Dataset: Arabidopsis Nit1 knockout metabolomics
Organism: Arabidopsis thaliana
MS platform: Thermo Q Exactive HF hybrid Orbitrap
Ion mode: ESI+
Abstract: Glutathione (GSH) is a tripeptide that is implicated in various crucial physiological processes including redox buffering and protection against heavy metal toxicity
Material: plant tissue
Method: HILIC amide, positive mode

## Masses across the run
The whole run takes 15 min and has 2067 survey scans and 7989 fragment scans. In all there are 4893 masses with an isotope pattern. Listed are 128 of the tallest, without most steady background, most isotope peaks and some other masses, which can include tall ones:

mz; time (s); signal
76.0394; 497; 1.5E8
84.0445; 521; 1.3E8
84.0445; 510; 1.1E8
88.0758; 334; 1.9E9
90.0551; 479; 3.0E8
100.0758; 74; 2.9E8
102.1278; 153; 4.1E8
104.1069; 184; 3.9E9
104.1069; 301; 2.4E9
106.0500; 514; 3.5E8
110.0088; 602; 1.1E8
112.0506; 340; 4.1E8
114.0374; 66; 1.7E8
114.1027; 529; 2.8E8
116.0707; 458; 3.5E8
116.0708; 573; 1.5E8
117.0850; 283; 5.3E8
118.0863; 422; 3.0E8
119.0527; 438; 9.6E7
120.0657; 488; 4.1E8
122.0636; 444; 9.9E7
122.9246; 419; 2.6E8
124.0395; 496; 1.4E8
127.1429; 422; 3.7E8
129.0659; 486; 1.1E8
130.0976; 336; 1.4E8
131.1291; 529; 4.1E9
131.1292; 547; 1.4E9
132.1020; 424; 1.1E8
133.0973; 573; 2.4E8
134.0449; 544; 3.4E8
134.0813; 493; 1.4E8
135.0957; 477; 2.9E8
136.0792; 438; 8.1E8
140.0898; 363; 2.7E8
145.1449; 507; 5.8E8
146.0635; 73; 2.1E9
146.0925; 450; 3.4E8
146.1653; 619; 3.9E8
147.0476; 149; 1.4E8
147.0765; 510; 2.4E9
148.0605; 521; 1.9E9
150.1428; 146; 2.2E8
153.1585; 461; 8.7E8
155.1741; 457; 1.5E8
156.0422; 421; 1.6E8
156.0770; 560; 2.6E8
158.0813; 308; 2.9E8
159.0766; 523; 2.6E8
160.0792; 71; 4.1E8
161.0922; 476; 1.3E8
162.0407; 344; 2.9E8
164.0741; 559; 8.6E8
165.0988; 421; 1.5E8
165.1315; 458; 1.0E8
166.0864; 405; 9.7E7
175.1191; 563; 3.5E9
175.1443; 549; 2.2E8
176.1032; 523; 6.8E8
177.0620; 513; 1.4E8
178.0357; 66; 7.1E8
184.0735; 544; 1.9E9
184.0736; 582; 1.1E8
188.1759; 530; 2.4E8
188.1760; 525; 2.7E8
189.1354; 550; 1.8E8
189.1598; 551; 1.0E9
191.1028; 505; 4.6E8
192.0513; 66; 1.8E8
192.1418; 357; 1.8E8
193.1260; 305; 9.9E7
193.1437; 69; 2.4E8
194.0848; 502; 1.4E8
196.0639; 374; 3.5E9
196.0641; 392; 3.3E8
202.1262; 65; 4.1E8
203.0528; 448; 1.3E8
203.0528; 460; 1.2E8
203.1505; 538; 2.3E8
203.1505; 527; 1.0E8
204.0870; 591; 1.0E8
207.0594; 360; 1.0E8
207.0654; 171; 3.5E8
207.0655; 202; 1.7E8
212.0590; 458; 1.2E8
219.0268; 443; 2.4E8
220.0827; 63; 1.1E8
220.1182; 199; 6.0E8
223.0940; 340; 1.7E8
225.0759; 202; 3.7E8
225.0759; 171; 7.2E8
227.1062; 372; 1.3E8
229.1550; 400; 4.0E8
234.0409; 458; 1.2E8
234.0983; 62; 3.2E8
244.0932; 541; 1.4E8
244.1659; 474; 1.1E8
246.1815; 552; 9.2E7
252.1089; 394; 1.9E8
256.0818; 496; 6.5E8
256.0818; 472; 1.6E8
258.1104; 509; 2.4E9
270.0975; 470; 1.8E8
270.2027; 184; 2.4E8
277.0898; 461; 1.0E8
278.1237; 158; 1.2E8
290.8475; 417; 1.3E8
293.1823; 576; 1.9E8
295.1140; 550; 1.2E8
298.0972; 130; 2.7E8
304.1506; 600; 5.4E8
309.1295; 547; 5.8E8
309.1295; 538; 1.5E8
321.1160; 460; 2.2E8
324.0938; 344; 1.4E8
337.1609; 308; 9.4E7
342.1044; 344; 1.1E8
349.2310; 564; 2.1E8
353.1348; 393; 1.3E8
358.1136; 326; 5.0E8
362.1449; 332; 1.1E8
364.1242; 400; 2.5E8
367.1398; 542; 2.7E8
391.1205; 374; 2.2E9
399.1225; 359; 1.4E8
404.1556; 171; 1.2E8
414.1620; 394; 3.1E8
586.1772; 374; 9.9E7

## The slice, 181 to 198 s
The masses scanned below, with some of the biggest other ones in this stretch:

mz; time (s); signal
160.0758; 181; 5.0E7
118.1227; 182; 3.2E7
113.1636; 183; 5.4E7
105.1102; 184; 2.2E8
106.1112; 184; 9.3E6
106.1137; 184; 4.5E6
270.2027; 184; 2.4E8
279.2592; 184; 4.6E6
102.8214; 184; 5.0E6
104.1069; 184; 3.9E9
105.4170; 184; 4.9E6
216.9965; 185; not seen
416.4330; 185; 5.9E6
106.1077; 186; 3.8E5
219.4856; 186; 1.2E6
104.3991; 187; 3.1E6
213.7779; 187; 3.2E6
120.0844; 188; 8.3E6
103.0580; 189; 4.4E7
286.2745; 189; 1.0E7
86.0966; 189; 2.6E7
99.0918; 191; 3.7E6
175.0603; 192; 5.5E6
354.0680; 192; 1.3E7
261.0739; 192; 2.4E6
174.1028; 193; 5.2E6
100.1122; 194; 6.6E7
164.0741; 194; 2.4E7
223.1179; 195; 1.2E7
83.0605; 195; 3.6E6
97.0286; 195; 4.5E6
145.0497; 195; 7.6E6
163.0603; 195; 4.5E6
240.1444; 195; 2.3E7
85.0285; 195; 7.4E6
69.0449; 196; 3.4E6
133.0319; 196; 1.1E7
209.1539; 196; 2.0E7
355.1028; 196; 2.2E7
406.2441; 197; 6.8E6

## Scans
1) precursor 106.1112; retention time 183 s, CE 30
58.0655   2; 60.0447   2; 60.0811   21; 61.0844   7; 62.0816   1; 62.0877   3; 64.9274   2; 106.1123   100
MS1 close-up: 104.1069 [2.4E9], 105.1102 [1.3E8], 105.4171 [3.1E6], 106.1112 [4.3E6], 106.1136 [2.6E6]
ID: Small ions: 60.0811 C3H10N+.

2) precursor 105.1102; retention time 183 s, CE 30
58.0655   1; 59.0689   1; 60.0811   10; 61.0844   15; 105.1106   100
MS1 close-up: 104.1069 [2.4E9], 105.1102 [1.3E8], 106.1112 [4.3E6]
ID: The ion is C5H14NO+. What was isolated is the M+1 isotope of that ion.

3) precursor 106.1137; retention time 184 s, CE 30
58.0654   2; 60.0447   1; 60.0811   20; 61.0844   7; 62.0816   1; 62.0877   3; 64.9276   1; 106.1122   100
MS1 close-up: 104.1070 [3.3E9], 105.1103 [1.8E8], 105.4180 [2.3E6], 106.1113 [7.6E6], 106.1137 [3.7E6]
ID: [M]+ of C5H14NO, probably Choline, C[N+](C)(C)CCO. Likely class: Organonitrogen compounds. What was isolated is the M+2 isotope of that ion.

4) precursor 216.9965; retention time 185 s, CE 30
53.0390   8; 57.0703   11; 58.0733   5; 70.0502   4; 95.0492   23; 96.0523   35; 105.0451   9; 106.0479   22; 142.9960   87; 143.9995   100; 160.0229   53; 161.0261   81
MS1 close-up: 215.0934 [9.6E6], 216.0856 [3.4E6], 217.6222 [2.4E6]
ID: Precursor loses C2H2O3 to 142.9960.

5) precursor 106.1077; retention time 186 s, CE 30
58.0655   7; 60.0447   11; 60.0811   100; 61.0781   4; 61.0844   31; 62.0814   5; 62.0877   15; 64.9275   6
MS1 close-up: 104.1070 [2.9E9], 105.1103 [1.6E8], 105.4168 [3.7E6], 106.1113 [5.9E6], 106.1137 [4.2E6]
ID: Unassigned. The spectrum may be mixed.

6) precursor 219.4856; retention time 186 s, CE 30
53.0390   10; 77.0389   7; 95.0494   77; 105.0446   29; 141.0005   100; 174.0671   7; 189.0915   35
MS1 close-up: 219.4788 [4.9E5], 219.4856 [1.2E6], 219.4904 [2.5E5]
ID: Unassigned.

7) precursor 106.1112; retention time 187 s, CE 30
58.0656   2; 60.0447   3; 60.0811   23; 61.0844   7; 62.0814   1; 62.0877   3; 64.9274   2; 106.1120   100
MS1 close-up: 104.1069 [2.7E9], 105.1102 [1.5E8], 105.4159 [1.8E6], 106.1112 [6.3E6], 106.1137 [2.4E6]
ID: Small ions: 60.0811 C3H10N+.

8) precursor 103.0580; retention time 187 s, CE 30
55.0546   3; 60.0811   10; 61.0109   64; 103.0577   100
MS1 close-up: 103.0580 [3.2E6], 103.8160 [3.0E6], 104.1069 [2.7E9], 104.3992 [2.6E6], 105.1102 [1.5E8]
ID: Best ion formula, uncertain: C5H11S+. The spectrum may be mixed.
Peak formulas, by exact mass: 103.0577 C5H11S+ precursor; 61.0109 C2H5S+; 55.0546 C4H7+

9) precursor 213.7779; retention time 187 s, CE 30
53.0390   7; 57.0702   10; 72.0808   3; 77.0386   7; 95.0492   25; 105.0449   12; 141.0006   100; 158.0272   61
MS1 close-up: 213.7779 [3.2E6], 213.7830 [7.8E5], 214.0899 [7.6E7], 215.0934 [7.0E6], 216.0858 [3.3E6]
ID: Unknown. The spectrum may be mixed.

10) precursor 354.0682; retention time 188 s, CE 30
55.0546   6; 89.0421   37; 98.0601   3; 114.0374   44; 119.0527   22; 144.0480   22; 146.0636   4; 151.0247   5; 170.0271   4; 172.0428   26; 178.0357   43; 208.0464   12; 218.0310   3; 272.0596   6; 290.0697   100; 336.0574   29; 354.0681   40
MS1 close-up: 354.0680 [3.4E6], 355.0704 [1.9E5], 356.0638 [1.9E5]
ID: Precursor loses H2O to 336.0574, C6H8O6 to 178.0357. Small ions: 55.0546 C4H7+. Tentative formulas, best first: C12H20NO7S2+ 0.33.

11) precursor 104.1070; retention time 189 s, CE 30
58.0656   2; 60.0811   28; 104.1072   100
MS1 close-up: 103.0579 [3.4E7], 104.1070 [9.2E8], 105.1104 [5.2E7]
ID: Best structure, with high confidence: Choline, C[N+](C)(C)CCO (C5H14NO, [M]+). Likely class: Organonitrogen compounds.
Chance of each structure for C5H14NO [M]+: Choline, C[N+](C)(C)CCO, p=0.93; other, p=0.07
Peak formulas, by exact mass: 104.1072 C5H14NO+ precursor; 60.0811 C3H10N+ protonated trimethylamine; 58.0656 C3H8N+ dimethyliminium

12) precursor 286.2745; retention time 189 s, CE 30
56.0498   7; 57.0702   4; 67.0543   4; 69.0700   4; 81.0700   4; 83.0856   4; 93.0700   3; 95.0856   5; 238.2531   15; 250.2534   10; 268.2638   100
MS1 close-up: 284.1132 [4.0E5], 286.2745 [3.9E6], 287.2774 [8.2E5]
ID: Ion C17H36NO2+, likely [M+H]+ of C17H35NO2; structure open. Likely class: Organooxygen compounds.
Peak formulas, by exact mass: 268.2638 C17H34NO+; 250.2534 C17H32N+; 238.2531 C16H32N+; 95.0856 C7H11+; 81.0700 C6H9+; 69.0700 C5H9+; 56.0498 C3H6N+

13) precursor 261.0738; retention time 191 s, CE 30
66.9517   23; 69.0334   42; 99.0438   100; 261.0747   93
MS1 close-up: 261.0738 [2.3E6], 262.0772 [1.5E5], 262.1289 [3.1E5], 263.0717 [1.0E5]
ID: Ion C9H18KO6+, likely [M+K]+ of C9H18O6; structure open. Likely class: Organooxygen compounds. Another ion of the same compound would help confirm this.
Peak formulas, by exact mass: 261.0747 C9H18KO6+ precursor; 99.0438 C5H7O2+; 69.0334 C4H5O+

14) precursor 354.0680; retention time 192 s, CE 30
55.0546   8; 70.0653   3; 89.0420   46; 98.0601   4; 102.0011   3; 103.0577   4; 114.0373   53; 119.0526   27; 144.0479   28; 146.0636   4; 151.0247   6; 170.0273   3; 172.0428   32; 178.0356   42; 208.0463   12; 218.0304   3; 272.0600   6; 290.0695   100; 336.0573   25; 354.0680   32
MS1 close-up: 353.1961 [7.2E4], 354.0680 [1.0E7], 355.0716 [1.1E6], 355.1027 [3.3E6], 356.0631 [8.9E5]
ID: Precursor loses H2O to 336.0573, C6H8O6 to 178.0356. Tentative formulas, best first: C12H20NO7S2+ 0.62. The first would be C12H19NO7S2 as [M+H]+. If C12H20NO7S2+: assigned ions: 336.0573 C12H18NO6S2+, 290.0695 C11H16NO6S+, 272.0600 C11H14NO5S+, 172.0428 C7H10NO2S+, 144.0479 C6H10NOS+, 119.0526 C5H11OS+, 114.0373 C5H8NS+, 98.0601 C5H8NO+, 89.0420 C4H9S+, 55.0546 C4H7+.

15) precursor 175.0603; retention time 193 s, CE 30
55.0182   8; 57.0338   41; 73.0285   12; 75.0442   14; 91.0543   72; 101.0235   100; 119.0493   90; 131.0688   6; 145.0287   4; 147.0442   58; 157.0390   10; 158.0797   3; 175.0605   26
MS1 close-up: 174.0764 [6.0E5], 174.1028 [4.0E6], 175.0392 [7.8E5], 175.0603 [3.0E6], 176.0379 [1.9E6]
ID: The ion is C7H11O5+.

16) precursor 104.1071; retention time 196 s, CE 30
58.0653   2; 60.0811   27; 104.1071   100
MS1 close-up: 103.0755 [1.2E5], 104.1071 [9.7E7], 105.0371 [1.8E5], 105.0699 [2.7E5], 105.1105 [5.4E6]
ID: Best structure, with high confidence: Choline, C[N+](C)(C)CCO (C5H14NO, [M]+). Likely class: Organonitrogen compounds.
Chance of each structure for C5H14NO [M]+: Choline, C[N+](C)(C)CCO, p=0.93; other, p=0.07
Peak formulas, by exact mass: 104.1071 C5H14NO+ precursor; 60.0811 C3H10N+ protonated trimethylamine; 58.0653 C3H8N+ dimethyliminium

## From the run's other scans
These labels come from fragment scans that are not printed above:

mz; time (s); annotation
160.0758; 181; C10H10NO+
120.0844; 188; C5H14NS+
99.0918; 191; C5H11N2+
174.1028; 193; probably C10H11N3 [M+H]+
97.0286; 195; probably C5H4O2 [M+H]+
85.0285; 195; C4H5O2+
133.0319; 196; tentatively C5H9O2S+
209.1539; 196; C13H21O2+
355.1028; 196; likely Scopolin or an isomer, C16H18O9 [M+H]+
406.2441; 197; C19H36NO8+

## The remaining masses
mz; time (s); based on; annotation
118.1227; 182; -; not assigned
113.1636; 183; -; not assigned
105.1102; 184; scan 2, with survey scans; probably an isotope peak of 104.1069
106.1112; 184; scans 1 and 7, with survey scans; probably an isotope peak of 104.1069
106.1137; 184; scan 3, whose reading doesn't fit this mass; not assigned
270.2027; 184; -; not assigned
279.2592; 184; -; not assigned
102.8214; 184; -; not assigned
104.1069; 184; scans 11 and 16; Choline, C5H14NO [M]+
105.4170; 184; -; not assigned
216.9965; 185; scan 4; not assigned
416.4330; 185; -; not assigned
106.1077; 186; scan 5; not assigned
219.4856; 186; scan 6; not assigned
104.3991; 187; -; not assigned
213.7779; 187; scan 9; not assigned
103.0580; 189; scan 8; tentatively C5H11S+ (the spectrum may be mixed)
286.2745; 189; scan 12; probably C17H35NO2 [M+H]+
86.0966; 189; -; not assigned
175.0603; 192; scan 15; probably C7H11O5+
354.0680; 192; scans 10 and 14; not assigned
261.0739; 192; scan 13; probably C9H18O6 [M+K]+
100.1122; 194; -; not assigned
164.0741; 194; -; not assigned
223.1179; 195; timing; probably [M+H]+ of the molecule that gives 261.0739 (C9H18O6)
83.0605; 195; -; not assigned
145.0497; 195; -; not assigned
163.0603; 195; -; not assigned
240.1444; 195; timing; probably [M+NH4]+ of the molecule that gives 261.0739 (C9H18O6)
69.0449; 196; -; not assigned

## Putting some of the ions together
- At 192 s, 3 masses probably come from one molecule, C9H18O6: 261.0739 [M+K]+, 223.1179 [M+H]+ and 240.1444 [M+NH4]+.